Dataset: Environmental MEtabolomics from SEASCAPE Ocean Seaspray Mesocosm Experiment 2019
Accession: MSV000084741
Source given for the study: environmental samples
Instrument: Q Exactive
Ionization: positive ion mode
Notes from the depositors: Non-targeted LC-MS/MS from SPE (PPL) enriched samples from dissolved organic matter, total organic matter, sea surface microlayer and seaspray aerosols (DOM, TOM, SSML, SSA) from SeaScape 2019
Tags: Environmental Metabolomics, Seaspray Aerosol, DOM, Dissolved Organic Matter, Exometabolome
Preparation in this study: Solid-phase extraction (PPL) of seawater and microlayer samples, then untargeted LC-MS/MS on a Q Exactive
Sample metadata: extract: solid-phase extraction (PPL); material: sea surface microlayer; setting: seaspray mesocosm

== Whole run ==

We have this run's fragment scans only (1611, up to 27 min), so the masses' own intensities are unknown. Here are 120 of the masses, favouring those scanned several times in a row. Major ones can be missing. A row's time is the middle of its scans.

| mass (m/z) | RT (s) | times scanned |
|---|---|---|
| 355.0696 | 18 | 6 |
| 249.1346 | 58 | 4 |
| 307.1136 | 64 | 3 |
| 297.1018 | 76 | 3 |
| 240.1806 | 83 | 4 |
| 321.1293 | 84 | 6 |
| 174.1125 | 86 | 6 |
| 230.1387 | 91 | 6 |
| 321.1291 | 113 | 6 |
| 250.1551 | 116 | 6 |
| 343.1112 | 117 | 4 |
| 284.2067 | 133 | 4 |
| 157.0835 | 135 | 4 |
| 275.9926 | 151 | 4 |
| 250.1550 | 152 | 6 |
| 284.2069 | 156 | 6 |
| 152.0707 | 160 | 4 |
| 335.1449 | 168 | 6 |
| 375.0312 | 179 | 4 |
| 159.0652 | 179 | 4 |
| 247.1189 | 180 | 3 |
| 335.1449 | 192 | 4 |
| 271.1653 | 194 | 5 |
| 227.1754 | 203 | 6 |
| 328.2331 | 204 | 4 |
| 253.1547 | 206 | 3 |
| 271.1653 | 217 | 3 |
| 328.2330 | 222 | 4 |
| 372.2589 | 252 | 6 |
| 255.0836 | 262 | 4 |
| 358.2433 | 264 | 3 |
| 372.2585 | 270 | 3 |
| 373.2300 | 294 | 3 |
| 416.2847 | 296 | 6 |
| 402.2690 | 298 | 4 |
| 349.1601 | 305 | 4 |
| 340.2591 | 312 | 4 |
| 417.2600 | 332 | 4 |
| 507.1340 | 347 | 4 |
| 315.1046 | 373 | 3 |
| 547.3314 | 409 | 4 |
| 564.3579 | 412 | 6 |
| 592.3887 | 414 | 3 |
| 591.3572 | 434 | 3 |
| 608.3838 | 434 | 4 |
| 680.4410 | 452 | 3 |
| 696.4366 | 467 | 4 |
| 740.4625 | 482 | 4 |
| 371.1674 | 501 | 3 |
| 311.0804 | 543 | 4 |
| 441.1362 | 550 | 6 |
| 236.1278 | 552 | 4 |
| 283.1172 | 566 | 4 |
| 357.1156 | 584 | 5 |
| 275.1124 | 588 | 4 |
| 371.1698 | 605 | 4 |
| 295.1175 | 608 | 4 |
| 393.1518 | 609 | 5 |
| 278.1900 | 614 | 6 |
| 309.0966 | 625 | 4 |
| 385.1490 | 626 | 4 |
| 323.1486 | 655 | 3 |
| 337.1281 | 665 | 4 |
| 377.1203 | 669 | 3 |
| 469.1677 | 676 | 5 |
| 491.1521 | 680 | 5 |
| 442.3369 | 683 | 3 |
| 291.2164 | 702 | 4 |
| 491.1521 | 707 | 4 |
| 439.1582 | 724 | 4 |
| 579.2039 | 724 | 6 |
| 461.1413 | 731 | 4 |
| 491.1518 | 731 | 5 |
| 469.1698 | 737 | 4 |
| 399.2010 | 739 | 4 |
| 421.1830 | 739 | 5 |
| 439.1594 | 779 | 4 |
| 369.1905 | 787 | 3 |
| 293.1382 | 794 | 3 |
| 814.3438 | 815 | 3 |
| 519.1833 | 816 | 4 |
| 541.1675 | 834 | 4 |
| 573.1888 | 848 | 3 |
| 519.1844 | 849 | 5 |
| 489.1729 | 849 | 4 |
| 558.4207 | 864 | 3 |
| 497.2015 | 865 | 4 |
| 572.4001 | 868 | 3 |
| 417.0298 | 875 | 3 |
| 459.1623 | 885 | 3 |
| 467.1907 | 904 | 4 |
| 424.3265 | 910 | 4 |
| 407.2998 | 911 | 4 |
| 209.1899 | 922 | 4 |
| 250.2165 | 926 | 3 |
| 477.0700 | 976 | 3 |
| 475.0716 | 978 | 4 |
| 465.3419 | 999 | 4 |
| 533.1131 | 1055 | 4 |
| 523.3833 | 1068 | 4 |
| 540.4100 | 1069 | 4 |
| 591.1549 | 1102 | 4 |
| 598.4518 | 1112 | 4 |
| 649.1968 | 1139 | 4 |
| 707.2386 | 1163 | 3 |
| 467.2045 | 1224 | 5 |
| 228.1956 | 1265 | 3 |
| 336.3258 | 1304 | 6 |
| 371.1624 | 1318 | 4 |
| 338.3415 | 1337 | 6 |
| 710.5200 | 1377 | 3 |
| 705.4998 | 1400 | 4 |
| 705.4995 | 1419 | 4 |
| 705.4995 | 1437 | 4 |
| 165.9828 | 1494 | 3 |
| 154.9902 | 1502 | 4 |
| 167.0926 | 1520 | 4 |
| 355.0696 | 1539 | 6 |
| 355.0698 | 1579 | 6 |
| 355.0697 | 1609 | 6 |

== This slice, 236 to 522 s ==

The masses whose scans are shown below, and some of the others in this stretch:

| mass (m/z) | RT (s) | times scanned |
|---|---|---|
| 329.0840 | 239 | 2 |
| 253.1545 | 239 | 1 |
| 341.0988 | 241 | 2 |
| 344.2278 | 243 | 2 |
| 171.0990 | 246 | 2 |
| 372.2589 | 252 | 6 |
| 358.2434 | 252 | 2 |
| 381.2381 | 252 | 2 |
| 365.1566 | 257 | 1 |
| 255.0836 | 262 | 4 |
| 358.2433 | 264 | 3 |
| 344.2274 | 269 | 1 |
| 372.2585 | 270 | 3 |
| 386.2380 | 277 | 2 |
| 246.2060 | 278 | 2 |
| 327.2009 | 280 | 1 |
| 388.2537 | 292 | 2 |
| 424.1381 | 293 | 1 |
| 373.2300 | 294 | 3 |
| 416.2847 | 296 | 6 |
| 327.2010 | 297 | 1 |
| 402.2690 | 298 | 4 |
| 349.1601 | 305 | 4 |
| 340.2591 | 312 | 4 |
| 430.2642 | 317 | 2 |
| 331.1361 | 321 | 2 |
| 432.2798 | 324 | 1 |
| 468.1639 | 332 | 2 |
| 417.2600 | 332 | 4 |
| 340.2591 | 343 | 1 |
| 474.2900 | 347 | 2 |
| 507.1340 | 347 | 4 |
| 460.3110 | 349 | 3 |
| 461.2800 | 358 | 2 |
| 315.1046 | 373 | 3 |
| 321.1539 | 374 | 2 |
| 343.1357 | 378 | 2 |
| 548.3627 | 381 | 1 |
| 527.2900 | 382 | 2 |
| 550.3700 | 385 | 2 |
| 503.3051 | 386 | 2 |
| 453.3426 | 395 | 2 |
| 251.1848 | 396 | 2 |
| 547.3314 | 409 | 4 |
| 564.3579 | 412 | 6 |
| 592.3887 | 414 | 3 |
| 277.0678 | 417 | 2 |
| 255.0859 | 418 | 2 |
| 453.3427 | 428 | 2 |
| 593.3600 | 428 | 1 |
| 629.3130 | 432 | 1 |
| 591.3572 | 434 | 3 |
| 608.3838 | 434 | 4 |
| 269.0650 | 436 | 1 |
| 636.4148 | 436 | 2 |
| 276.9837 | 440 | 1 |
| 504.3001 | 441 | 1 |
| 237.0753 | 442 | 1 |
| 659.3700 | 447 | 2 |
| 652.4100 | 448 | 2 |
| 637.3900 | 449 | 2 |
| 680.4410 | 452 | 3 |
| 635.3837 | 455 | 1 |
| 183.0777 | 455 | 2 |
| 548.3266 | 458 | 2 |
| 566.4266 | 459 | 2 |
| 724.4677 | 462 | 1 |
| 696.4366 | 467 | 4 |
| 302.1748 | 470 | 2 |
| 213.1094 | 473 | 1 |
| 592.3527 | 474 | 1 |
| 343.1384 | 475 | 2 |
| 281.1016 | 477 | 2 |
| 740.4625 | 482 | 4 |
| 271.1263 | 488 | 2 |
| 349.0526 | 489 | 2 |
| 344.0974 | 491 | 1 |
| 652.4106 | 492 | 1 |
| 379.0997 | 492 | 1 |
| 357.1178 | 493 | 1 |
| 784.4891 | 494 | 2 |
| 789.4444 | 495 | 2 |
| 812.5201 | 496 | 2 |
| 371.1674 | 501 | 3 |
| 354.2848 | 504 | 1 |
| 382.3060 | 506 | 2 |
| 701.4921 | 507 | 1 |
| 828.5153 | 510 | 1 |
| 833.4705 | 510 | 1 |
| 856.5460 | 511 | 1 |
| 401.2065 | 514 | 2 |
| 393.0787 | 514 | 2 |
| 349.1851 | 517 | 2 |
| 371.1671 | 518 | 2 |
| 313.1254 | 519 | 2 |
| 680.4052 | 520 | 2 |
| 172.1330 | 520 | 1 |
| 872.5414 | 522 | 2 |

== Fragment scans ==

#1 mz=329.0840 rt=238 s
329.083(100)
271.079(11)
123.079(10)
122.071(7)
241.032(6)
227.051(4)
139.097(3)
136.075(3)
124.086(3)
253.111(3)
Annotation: Ion formula probably C12H18NaO9+. This scan alone may not settle the call.

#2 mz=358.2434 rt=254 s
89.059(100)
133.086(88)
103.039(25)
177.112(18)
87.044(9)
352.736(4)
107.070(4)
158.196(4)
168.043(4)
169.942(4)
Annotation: Likely formula C15H32O8 ([M+NH4]+, ion C15H36NO8+). Likely class: Organooxygen compounds.
Fragment ions: 177.112: C8H17O4+; 133.086: C6H13O3+; 103.039: C4H7O3+; 89.059: C4H9O2+; 87.044: C4H7O2+

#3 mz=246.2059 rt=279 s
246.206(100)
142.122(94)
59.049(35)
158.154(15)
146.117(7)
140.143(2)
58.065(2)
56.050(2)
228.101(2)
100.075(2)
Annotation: Ion formula C13H28NO3+; adduct and structure open.
Fragment ions: 246.206: precursor; 158.154: C9H20NO+ (C4H8O2 lost); 146.117: C7H16NO2+; 142.122: C8H16NO+; 59.049: C3H7O+

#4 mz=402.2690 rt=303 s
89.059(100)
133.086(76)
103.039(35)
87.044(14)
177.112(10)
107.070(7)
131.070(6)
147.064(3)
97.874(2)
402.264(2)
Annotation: Likely formula C17H36O9 ([M+NH4]+, ion C17H40NO9+). Likely class: Organooxygen compounds.
Fragment ions: 402.264: precursor; 177.112: C8H17O4+; 133.086: C6H13O3+; 131.070: C6H11O3+; 107.070: C4H11O3+; 103.039: C4H7O3+; 89.059: C4H9O2+; 87.044: C4H7O2+
Structure candidates for C17H36O9 [M+NH4]+, most likely first: COCCOCCOCCOCCOCCOCCOCCOCCO 0.23; OCCOCCOCCOCCCOCCOCCOCCOCCO (in silico) 0.06; OCCOCCOCCCOCCOCCOCCOCCOCCO (in silico) 0.03; other 0.68

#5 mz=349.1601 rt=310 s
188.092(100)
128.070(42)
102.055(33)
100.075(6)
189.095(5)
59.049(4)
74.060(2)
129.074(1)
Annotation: Likely formula C14H24N2O8 ([M+H]+, ion C14H25N2O8+). Likely class: Carboxylic acids and derivatives.
Fragment ions: 188.092: C8H14NO4+; 128.070: C6H10NO2+; 102.055: C4H8NO2+; 100.075: C5H10NO+
Structure candidates for C14H24N2O8 [M+H]+, most likely first: O=C(O)CCN(CCC(=O)O)CCN(CCC(=O)O)CCC(=O)O 0.30; COC(=O)CN(CCN(CC(=O)OC)CC(=O)OC)CC(=O)OC 0.27; other 0.43

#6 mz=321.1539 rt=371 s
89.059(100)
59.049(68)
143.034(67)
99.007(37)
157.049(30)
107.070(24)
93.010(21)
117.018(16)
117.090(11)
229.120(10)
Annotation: Likely formula C14H24O8 ([M+H]+, ion C14H25O8+).
Fragment ions: 157.049: C7H9O4+; 143.034: C6H7O4+; 117.090: C6H13O2+; 117.018: C4H5O4+; 107.070: C4H11O3+; 99.007: C4H3O3+; 89.059: C4H9O2+; 59.049: C3H7O+
Structure candidates for C14H24O8 [M+H]+, most likely first: bis[2-(2-methoxyethoxy)ethyl] (Z)-but-2-enedioate, COCCOCCOC(=O)C=CC(=O)OCCOCCOC 0.18; other 0.82

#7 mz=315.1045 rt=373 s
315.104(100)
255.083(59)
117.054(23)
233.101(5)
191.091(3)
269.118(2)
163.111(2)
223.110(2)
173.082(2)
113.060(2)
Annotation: Likely formula C12H20O8 ([M+Na]+, ion C12H20NaO8+). Likely class: Glycerolipids.
Fragment ions: 315.104: precursor; 255.083: C10H16NaO6+ (C2H4O2 lost); 233.101: C10H17O6+ (C2H3NaO2 lost); 191.091: C8H15O5+; 117.054: C5H9O3+
Structure candidates for C12H20O8 [M+Na]+, most likely first: [3-(2,3-diacetyloxypropoxy)-2-hydroxypropyl] acetate, CC(=O)OCC(O)COCC(COC(C)=O)OC(C)=O 0.33; CC(=O)OCC(COCC(CO)OC(C)=O)OC(C)=O 0.16; [2-(2,3-diacetyloxypropoxy)-3-hydroxypropyl] acetate, CC(=O)OCC(CO)OCC(COC(C)=O)OC(C)=O 0.09; [3-acetyloxy-2-(2-acetyloxy-1-methoxyethoxy)propyl] acetate, COC(COC(C)=O)OC(COC(C)=O)COC(C)=O 0.03; other 0.39

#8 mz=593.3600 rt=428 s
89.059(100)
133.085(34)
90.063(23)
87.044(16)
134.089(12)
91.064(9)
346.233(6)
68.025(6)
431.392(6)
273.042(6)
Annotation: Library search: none. No formula scored well. By mass alone: 133.085 C6H13O3+, 89.059 C4H9O2+, 87.044 C4H7O2+.

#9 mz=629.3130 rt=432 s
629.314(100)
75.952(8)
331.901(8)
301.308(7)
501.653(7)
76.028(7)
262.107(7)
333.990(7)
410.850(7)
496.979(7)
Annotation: Ion formula C26H54KO14+; adduct and structure open. This ion alone may not settle the call.

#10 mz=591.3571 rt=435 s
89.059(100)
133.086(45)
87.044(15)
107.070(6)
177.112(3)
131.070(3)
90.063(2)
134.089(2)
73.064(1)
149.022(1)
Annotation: Tentative: HO-PEG13-OH (C26H54O14, [M+H]+), C(COCCOCCOCCOCCOCCO)OCCOCCOCCOCCOCCOCCOCCO, or a close isomer.
Fragment ions: 177.112: C8H17O4+; 133.086: C6H13O3+; 131.070: C6H11O3+; 89.059: C4H9O2+; 87.044: C4H7O2+

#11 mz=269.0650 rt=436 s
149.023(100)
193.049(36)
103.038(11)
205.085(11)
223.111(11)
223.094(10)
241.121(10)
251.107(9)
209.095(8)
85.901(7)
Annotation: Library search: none. Candidate ion formulas, none certain: C12H13O7+ 0.81. The first would be C12H12O7 as [M+H]+. Assuming C12H13O7+: assigned product ions: 193.049 C10H9O4+, 149.023 C8H5O3+, 103.038 C4H7O3+.

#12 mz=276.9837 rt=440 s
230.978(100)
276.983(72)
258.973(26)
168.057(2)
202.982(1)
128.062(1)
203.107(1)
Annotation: Reads as inorganic or metal-containing ion.

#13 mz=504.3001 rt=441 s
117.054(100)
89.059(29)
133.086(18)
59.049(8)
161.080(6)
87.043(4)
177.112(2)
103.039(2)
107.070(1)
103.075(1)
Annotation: Likely COC(=O)COCCOCCOCCOCCOCCOCCOCCOCCOCCO (C21H42O12, [M+NH4]+). Likely class: Carboxylic acids and derivatives.
Fragment ions: 161.080: C7H13O4+; 133.086: C6H13O3+ (piece *CCOCCOCCO); 117.054: C5H9O3+; 89.059: C4H9O2+ (piece *CCOCCO); 59.049: C3H7O+
Structure candidates for C21H42O12 [M+NH4]+, most likely first: COC(=O)COCCOCCOCCOCCOCCOCCOCCOCCOCCO 0.79; other 0.21

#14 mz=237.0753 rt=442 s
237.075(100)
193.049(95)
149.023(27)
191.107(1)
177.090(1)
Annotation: Ion formula C12H13O5+; adduct and structure open.
Fragment ions: 237.075: precursor; 193.049: C10H9O4+ (C2H4O lost); 149.023: C8H5O3+ (C4H8O2 lost)
Structure candidates, most likely first: Bis(2-Hydroxyethyl) terephthalate, O=C(OCCO)c1ccc(C(=O)OCCO)cc1 as [M+H-H2O]+ 0.25; O=C1OCCOCCOC(=O)c2ccccc21 as [M+H]+ 0.08; O=C1OCCOCCOC(=O)c2cccc1c2 as [M+H]+ 0.07; O=C1OCCOCCOC(=O)c2ccc1cc2 as [M+H]+ 0.07; other 0.53

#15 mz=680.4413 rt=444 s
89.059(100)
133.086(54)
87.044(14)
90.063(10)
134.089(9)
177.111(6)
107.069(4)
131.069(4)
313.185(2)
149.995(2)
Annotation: Likely formula C30H62O15 ([M+NH4]+, ion C30H66NO15+). Likely class: Organooxygen compounds.
Fragment ions: 177.111: C8H17O4+; 133.086: C6H13O3+; 107.069: C4H11O3+; 89.059: C4H9O2+; 87.044: C4H7O2+
Structure candidates for C30H62O15 [M+NH4]+, most likely first: CCOCCOCCOCCOCCOCCOCCOCCOCCOCCOCCOCCOCCOCCOCCO 0.43; OCCOCCOCCOCCOCCOCCOCCCCOCCOCCOCCOCCOCCOCCOCCO 0.17; other 0.40

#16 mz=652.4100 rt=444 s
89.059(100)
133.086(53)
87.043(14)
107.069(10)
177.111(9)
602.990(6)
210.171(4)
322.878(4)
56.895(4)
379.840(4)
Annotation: Ion formula probably C28H62NO15+. This ion alone may not settle the call.
Fragment ions: 177.111: C8H17O4+; 133.086: C6H13O3+; 107.069: C4H11O3+; 89.059: C4H9O2+; 87.043: C4H7O2+

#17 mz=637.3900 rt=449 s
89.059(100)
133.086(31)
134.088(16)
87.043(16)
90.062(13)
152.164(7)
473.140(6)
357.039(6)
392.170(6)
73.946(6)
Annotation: Tentatively HO-PEG14-OH, OCCOCCOCCOCCOCCOCCOCCOCCOCCOCCOCCOCCOCCOCCO (C28H58O15, [M+H]+). The selected precursor is its M+2 isotope peak.

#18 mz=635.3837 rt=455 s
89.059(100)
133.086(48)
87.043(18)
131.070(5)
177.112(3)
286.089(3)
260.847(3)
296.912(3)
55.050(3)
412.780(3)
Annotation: Tentatively HO-PEG14-OH, OCCOCCOCCOCCOCCOCCOCCOCCOCCOCCOCCOCCOCCOCCO (C28H58O15, [M+H]+). Likely class: Organooxygen compounds.
Fragment ions: 133.086: C6H13O3+; 131.070: C6H11O3+; 89.059: C4H9O2+; 87.043: C4H7O2+
Structure candidates for C28H58O15 [M+H]+, most likely first: HO-PEG14-OH, OCCOCCOCCOCCOCCOCCOCCOCCOCCOCCOCCOCCOCCOCCO 0.59; other 0.41

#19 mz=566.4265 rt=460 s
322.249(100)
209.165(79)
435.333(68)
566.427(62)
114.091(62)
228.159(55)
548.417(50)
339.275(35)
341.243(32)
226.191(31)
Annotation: Ion formula probably C30H56N5O5+.
Fragment ions: 566.427: precursor; 548.417: C30H54N5O4+ (H2O lost); 435.333: C24H43N4O3+; 341.243: C18H33N2O4+; 339.275: C18H35N4O2+; 322.249: C18H32N3O2+; 228.159: C12H22NO3+; 226.191: C12H24N3O+; 209.165: C12H21N2O+; 114.091: C6H12NO+
Structure candidates for C30H55N5O5 [M+H]+, most likely first: O=C1CCCCCNC(=O)CCCCCNC(=O)CCCCCNC(=O)CCCCCNC(=O)CCCCCN1 0.11; N#CCCCCCNC(=O)CCCCCNC(=O)CCCCCNC(=O)CCCCCNC(=O)CCCCCO (in silico) 0.07; other 0.82

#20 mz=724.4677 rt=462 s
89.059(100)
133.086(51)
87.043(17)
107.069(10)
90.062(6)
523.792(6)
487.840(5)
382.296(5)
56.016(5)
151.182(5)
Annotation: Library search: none. No formula scored well. By mass alone: 133.086 C6H13O3+, 89.059 C4H9O2+.

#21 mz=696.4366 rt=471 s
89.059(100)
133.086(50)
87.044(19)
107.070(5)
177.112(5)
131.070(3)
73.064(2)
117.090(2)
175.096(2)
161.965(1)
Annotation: Likely HO-PEG15-OH, OCCOCCOCCOCCOCCOCCOCCOCCOCCOCCOCCOCCOCCOCCOCCO (C30H62O16, [M+NH4]+). Likely class: Organooxygen compounds.
Fragment ions: 177.112: C8H17O4+ (piece *CCOCCOCCOCCO); 133.086: C6H13O3+ (piece *CCOCCOCCO); 107.070: C4H11O3+ (piece *OCCOCCO); 89.059: C4H9O2+ (piece *CCOCCO); 87.044: C4H7O2+
Structure candidates for C30H62O16 [M+NH4]+, most likely first: HO-PEG15-OH, OCCOCCOCCOCCOCCOCCOCCOCCOCCOCCOCCOCCOCCOCCOCCO 0.89; other 0.11

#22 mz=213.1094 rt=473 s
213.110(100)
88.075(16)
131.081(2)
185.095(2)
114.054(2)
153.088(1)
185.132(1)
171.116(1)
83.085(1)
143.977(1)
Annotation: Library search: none. No formula scored well. By mass alone: 88.075 C4H10NO+, 83.085 C6H11+.

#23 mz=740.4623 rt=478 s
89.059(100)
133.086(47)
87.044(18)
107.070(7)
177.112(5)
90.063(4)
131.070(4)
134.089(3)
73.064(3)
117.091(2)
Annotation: Likely HO-PEG16-OH, OCCOCCOCCOCCOCCOCCOCCOCCOCCOCCOCCOCCOCCOCCOCCOCCO (C32H66O17, [M+NH4]+). Likely class: Organooxygen compounds.
Fragment ions: 177.112: C8H17O4+ (piece *CCOCCOCCOCCO); 133.086: C6H13O3+ (piece *CCOCCOCCO); 107.070: C4H11O3+ (piece *OCCOCCO); 89.059: C4H9O2+ (piece *CCOCCO); 87.044: C4H7O2+
Structure candidates for C32H66O17 [M+NH4]+, most likely first: HO-PEG16-OH, OCCOCCOCCOCCOCCOCCOCCOCCOCCOCCOCCOCCOCCOCCOCCOCCO 0.84; other 0.16

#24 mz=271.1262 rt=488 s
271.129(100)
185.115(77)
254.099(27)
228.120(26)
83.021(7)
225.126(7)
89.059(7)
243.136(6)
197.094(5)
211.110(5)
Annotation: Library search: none. Candidate ion formulas, none certain: C10H20N2NaO5+ 0.22. Mass differences fit NH3 to 254.099, HNCO to 228.120.

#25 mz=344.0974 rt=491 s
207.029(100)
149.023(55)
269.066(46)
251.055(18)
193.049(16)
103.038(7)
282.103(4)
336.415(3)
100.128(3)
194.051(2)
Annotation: Ion formula C14H18NO9+; adduct and structure open. Likely class: Benzene and substituted derivatives.
Fragment ions: 269.066: C12H13O7+ (C2H5NO2 lost); 251.055: C12H11O6+ (C2H7NO3 lost); 207.029: C10H7O5+; 193.049: C10H9O4+; 149.023: C8H5O3+; 103.038: C4H7O3+

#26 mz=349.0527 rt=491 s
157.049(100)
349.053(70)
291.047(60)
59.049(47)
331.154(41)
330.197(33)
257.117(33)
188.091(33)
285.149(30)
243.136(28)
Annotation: Ion formula C14H14NaO9+; adduct and structure open. This ion alone may not settle the call.

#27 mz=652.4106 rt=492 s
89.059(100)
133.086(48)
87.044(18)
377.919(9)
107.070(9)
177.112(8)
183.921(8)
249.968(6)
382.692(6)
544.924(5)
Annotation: Likely HO-PEG14-OH, OCCOCCOCCOCCOCCOCCOCCOCCOCCOCCOCCOCCOCCOCCO (C28H58O15, [M+NH4]+). Likely class: Organooxygen compounds.
Fragment ions: 177.112: C8H17O4+ (piece *CCOCCOCCOCCO); 133.086: C6H13O3+ (piece *CCOCCOCCO); 107.070: C4H11O3+ (piece *OCCOCCO); 89.059: C4H9O2+ (piece *CCOCCO); 87.044: C4H7O2+
Structure candidates for C28H58O15 [M+NH4]+, most likely first: HO-PEG14-OH, OCCOCCOCCOCCOCCOCCOCCOCCOCCOCCOCCOCCOCCOCCO 0.82; other 0.18

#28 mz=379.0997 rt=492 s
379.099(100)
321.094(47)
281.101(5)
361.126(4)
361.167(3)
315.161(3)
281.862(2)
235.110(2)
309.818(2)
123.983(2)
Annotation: Ion formula probably C16H20NaO9+. This scan alone may not settle the call.
Fragment ions: 379.099: precursor; 321.094: C14H18NaO7+ (C2H2O2 lost); 281.101: C14H17O6+ (C2H3NaO3 lost)

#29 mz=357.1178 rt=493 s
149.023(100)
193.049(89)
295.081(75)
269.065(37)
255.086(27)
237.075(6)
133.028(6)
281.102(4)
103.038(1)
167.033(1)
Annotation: Likely formula C16H20O9 ([M+H]+, ion C16H21O9+). Likely class: Benzene and substituted derivatives.
Fragment ions: 295.081: C14H15O7+ (C2H6O2 lost); 281.102: C14H17O6+ (C2H4O3 lost); 269.065: C12H13O7+ (C4H8O2 lost); 255.086: C12H15O6+; 237.075: C12H13O5+; 193.049: C10H9O4+; 149.023: C8H5O3+; 133.028: C8H5O2+

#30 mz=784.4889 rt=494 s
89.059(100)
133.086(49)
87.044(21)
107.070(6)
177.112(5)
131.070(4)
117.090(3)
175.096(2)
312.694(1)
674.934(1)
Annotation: Likely HO-PEG17-OH, OCCOCCOCCOCCOCCOCCOCCOCCOCCOCCOCCOCCOCCOCCOCCOCCOCCO (C34H70O18, [M+NH4]+). Likely class: Organooxygen compounds.
Fragment ions: 177.112: C8H17O4+ (piece *CCOCCOCCOCCO); 133.086: C6H13O3+ (piece *CCOCCOCCO); 131.070: C6H11O3+; 107.070: C4H11O3+ (piece *OCCOCCO); 89.059: C4H9O2+ (piece *CCOCCO); 87.044: C4H7O2+
Structure candidates for C34H70O18 [M+NH4]+, most likely first: HO-PEG17-OH, OCCOCCOCCOCCOCCOCCOCCOCCOCCOCCOCCOCCOCCOCCOCCOCCOCCO 0.87; other 0.13

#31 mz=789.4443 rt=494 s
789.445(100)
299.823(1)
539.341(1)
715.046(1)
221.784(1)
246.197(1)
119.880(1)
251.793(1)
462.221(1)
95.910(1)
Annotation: Comes out with scan 30, and together they fit one molecule, C34H70O18, as [M+NH4]+ there and [M+Na]+ here. So this ion is probably C34H70NaO18+.

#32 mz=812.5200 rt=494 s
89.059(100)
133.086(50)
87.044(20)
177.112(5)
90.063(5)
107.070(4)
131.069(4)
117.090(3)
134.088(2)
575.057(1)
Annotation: Likely formula C36H74O18 ([M+NH4]+, ion C36H78NO18+). Likely class: Organooxygen compounds.
Fragment ions: 177.112: C8H17O4+; 133.086: C6H13O3+; 107.070: C4H11O3+; 89.059: C4H9O2+; 87.044: C4H7O2+

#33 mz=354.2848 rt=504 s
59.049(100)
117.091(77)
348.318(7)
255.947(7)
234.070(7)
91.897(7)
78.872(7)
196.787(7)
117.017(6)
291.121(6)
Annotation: Ion formula probably C17H40NO6+.
Fragment ions: 117.091: C6H13O2+; 59.049: C3H7O+

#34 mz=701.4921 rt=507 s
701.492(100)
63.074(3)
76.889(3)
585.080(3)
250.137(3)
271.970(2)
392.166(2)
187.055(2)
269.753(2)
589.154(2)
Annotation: Ion formula probably C36H66N6NaO6+. This ion alone may not settle the call.

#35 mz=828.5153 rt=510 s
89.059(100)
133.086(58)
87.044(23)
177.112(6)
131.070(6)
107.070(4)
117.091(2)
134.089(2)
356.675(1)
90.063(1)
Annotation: Likely OCCOCCOCCOCCOCCOCCOCCOCCOCCOCCOCCOCCOCCOCCOCCOCCOCCOCCO (C36H74O19, [M+NH4]+). Likely class: Organooxygen compounds.
Fragment ions: 177.112: C8H17O4+ (piece *CCOCCOCCOCCO); 133.086: C6H13O3+ (piece *CCOCCOCCO); 131.070: C6H11O3+; 107.070: C4H11O3+ (piece *OCCOCCO); 89.059: C4H9O2+ (piece *CCOCCO); 87.044: C4H7O2+
Structure candidates for C36H74O19 [M+NH4]+, most likely first: OCCOCCOCCOCCOCCOCCOCCOCCOCCOCCOCCOCCOCCOCCOCCOCCOCCOCCO 0.70; other 0.30

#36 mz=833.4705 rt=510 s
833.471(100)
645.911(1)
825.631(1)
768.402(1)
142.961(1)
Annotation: Comes out with scan 35, and together they fit one molecule, C36H74O19, as [M+NH4]+ there and [M+Na]+ here. So this ion is probably C36H74NaO19+.

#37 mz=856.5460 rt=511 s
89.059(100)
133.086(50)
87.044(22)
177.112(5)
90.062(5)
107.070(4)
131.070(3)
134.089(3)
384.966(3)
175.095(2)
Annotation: Ion formula probably C38H82NO19+. Likely class: Organooxygen compounds.
Fragment ions: 177.112: C8H17O4+; 133.086: C6H13O3+; 107.070: C4H11O3+; 89.059: C4H9O2+; 87.044: C4H7O2+
Structure candidates for C38H78O19 [M+NH4]+, most likely first: CCC(CO)(COCCOCCOCCOCCOCCOCCOCCOCCO)COCCOCCOCCOCCOCCOCCOCCOCCO (in silico) 0.08; OCCOCCOCCOCCOCCOCCOCCOCCOCCCCOCCOCCOCCOCCOCCOCCOCCOCCOCCO 0.04; other 0.88

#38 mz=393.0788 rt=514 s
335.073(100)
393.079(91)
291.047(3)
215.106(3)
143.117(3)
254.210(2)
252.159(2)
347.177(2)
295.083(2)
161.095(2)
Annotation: Likely formula C16H18O10 ([M+Na]+, ion C16H18NaO10+). This ion alone may not settle the call.
Fragment ions: 393.079: precursor; 335.073: C14H16NaO8+ (C2H2O2 lost)

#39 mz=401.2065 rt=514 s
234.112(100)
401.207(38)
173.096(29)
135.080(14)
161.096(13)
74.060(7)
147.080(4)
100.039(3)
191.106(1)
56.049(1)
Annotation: Likely formula C22H28N2O5 ([M+H]+, ion C22H29N2O5+).
Fragment ions: 401.207: precursor; 234.112: C13H16NO3+; 173.096: C12H13O+; 161.096: C11H13O+; 147.080: C10H11O+; 135.080: C9H11O+; 74.060: C3H8NO+
Structure candidates for C22H28N2O5 [M+H]+, most likely first: CC(Cc1ccc(OCC2CNC(=O)O2)cc1)NCC(O)COc1ccccc1 (in silico) 0.20; other 0.80

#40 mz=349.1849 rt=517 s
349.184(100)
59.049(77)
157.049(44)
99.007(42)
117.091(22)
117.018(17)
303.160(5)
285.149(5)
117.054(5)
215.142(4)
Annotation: Likely formula C16H28O8 ([M+H]+, ion C16H29O8+). Likely class: Fatty Acyls.
Fragment ions: 349.184: precursor; 215.142: C15H19O+; 157.049: C7H9O4+; 117.091: C6H13O2+; 117.054: C5H9O3+; 117.018: C4H5O4+; 99.007: C4H3O3+; 59.049: C3H7O+

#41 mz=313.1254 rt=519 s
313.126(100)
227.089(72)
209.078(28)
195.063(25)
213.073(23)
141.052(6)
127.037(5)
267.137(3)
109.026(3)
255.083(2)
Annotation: Likely formula C13H22O7 ([M+Na]+, ion C13H22NaO7+).
Fragment ions: 313.126: precursor; 227.089: C9H16NaO5+ (C4H6O2 lost); 213.073: C8H14NaO5+; 209.078: C9H14NaO4+; 195.063: C8H12NaO4+; 141.052: C5H10NaO3+; 127.037: C4H8NaO3+
Structure candidates for C13H22O7 [M+Na]+, most likely first: COC(=O)CC(C)OC(=O)CC(C)OC(=O)CC(C)O 0.13; other 0.87

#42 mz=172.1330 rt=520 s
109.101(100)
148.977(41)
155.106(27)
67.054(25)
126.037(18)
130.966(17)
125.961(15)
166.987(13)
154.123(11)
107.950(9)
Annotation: Ion formula C9H18NO2+; adduct and structure open. Likely class: Lactones.
Fragment ions: 155.106: C9H15O2+ (NH3 lost); 154.123: C9H16NO+ (H2O lost); 109.101: C8H13+ (CH5NO2 lost); 67.054: C5H7+

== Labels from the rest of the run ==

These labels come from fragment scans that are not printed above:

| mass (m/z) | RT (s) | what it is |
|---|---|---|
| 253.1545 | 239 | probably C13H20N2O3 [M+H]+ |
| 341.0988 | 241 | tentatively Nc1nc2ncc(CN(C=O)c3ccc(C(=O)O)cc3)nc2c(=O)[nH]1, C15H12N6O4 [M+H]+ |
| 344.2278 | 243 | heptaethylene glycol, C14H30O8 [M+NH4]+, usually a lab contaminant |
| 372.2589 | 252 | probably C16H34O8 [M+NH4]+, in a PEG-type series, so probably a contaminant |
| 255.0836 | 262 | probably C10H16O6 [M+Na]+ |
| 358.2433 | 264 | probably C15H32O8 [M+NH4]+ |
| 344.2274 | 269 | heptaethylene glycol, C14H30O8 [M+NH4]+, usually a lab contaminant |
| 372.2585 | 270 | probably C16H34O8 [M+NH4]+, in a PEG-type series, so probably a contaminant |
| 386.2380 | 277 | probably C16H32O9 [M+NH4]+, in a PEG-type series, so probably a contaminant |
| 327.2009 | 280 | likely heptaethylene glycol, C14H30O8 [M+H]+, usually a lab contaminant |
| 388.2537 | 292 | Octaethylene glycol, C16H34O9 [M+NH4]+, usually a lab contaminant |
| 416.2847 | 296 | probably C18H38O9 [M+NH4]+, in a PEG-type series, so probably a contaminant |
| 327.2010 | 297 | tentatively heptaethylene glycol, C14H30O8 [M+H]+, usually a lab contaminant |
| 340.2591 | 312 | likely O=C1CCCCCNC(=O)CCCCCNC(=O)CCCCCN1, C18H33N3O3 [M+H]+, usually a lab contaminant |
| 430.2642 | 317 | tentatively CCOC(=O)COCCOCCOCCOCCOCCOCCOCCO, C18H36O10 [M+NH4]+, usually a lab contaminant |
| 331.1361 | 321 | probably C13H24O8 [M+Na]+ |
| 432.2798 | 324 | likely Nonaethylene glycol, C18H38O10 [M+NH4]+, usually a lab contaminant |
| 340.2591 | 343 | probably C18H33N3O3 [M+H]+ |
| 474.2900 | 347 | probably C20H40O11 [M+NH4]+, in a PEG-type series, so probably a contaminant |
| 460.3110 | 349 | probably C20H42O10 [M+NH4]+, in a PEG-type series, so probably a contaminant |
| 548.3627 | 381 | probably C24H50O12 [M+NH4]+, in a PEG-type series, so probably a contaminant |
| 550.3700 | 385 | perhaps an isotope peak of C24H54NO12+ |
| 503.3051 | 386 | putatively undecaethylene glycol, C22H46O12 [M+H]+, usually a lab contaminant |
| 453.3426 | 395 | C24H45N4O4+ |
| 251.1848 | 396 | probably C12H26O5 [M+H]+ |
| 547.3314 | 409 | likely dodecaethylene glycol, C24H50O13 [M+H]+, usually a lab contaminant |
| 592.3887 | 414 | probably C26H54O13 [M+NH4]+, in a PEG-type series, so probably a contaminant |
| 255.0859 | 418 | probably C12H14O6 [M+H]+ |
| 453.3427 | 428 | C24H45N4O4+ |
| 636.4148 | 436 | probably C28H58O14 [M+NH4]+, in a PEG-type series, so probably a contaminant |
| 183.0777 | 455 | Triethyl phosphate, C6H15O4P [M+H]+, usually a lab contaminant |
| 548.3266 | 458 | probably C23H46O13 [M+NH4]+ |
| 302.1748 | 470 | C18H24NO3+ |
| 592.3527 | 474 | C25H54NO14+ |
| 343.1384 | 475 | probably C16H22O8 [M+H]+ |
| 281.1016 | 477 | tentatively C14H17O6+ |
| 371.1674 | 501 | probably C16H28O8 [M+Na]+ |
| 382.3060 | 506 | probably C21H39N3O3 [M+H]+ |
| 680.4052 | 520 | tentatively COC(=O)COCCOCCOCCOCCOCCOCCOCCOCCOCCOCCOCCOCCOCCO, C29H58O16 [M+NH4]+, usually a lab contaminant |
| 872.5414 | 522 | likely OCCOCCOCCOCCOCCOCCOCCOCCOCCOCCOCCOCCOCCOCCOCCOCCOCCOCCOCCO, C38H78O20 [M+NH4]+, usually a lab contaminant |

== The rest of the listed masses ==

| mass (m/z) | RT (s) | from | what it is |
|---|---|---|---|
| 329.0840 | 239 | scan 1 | tentatively C12H18NaO9+ |
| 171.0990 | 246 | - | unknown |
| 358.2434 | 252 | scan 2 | probably C15H32O8 [M+NH4]+ |
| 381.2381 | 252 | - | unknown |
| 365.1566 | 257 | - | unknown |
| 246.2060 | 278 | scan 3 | C13H28NO3+ |
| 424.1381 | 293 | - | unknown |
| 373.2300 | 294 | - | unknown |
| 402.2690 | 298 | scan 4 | probably C17H36O9 [M+NH4]+ |
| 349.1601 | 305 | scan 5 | probably C14H24N2O8 [M+H]+ |
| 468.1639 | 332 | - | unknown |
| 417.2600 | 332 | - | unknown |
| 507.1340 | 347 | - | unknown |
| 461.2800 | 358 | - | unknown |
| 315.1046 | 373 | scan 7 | probably C12H20O8 [M+Na]+ |
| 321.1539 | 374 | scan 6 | probably C14H24O8 [M+H]+ |
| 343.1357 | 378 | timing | probably [M+Na]+ of the molecule that gives 321.1539 (C14H24O8) |
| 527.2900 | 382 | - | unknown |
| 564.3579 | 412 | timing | probably [M+NH4]+ of the molecule that gives 547.3314 (likely dodecaethylene glycol), usually a lab contaminant |
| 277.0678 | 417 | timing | probably [M+Na]+ of the molecule that gives 255.0859 (C12H14O6) |
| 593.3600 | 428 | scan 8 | unknown |
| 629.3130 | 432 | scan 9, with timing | probably [M+K]+ of the molecule that gives 591.3572 (tentatively HO-PEG13-OH or an isomer), usually a lab contaminant |
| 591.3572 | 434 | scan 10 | tentatively HO-PEG13-OH or an isomer, C26H54O14 [M+H]+, usually a lab contaminant |
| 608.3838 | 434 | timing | probably [M+NH4]+ of the molecule that gives 591.3572 (tentatively HO-PEG13-OH or an isomer), usually a lab contaminant |
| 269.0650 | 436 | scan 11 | unknown |
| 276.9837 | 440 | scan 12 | probably an inorganic or metal-containing ion |
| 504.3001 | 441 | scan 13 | likely COC(=O)COCCOCCOCCOCCOCCOCCOCCOCCOCCO, C21H42O12 [M+NH4]+, usually a lab contaminant |
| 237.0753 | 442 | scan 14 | C12H13O5+ |
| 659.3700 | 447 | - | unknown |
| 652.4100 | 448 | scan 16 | tentatively C28H62NO15+, in a PEG-type series, so probably a contaminant |
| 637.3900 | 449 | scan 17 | perhaps an isotope peak of C28H59O15+ |
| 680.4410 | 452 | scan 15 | probably C30H62O15 [M+NH4]+, in a PEG-type series, so probably a contaminant |
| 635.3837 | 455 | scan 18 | tentatively HO-PEG14-OH, C28H58O15 [M+H]+, usually a lab contaminant |
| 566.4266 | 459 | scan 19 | tentatively C30H56N5O5+ |
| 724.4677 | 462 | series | likely a PEG-type polymer or detergent, one of a series with steps of C2H4O |
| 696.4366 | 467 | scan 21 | likely HO-PEG15-OH, C30H62O16 [M+NH4]+, usually a lab contaminant |
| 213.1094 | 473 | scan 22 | unknown |
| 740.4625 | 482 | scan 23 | likely HO-PEG16-OH, C32H66O17 [M+NH4]+, usually a lab contaminant |
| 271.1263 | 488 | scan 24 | unknown |
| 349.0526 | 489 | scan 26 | probably C14H14NaO9+ |
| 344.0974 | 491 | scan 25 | C14H18NO9+ |
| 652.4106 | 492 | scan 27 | likely HO-PEG14-OH, C28H58O15 [M+NH4]+, usually a lab contaminant |
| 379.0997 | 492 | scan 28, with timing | probably [M+Na]+ of the molecule that gives 357.1178 (C16H20O9) |
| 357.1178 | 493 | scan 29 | probably C16H20O9 [M+H]+ |
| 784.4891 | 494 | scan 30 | likely HO-PEG17-OH, C34H70O18 [M+NH4]+, usually a lab contaminant |
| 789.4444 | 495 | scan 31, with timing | probably [M+Na]+ of the molecule that gives 784.4891 (likely HO-PEG17-OH), usually a lab contaminant |
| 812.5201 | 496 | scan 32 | probably C36H74O18 [M+NH4]+ |
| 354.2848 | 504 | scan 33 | tentatively C17H40NO6+ |
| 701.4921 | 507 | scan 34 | tentatively C36H66N6NaO6+ |
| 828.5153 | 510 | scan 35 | likely OCCOCCOCCOCCOCCOCCOCCOCCOCCOCCOCCOCCOCCOCCOCCOCCOCCOCCO, C36H74O19 [M+NH4]+, usually a lab contaminant |
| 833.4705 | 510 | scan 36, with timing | probably [M+Na]+ of the molecule that gives 828.5153 (C36H74O19), usually a lab contaminant |
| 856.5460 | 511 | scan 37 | tentatively C38H82NO19+ |
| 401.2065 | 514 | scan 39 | probably C22H28N2O5 [M+H]+ |
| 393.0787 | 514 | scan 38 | probably C16H18O10 [M+Na]+ |
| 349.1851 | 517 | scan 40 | probably C16H28O8 [M+H]+ |
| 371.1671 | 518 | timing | probably [M+Na]+ of the molecule that gives 349.1851 (C16H28O8) |
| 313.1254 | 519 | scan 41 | probably C13H22O7 [M+Na]+ |
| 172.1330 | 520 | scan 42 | C9H18NO2+ |

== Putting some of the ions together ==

- At 374 s, 2 masses probably come from one molecule, C14H24O8: 321.1539 [M+H]+ and 343.1357 [M+Na]+.
- At 409 s, 2 masses probably come from one molecule, likely dodecaethylene glycol (C24H50O13), usually a lab contaminant: 547.3314 [M+H]+ and 564.3579 [M+NH4]+.
- At 418 s, 2 masses probably come from one molecule, C12H14O6: 255.0859 [M+H]+ and 277.0678 [M+Na]+.
- At 434 s, 3 masses probably come from one molecule, tentatively HO-PEG13-OH or an isomer (C26H54O14), usually a lab contaminant: 591.3572 [M+H]+, 608.3838 [M+NH4]+ and 629.3130 [M+K]+.
- At 493 s, 2 masses probably come from one molecule, C16H20O9: 357.1178 [M+H]+ and 379.0997 [M+Na]+.
- At 494 s, 2 masses probably come from one molecule, likely HO-PEG17-OH (C34H70O18), usually a lab contaminant: 784.4891 [M+NH4]+ and 789.4444 [M+Na]+.
- At 510 s, 2 masses probably come from one molecule, likely OCCOCCOCCOCCOCCOCCOCCOCCOCCOCCOCCOCCOCCOCCOCCOCCOCCOCCO (C36H74O19), usually a lab contaminant: 828.5153 [M+NH4]+ and 833.4705 [M+Na]+.
- At 517 s, 2 masses probably come from one molecule, C16H28O8: 349.1851 [M+H]+ and 371.1671 [M+Na]+.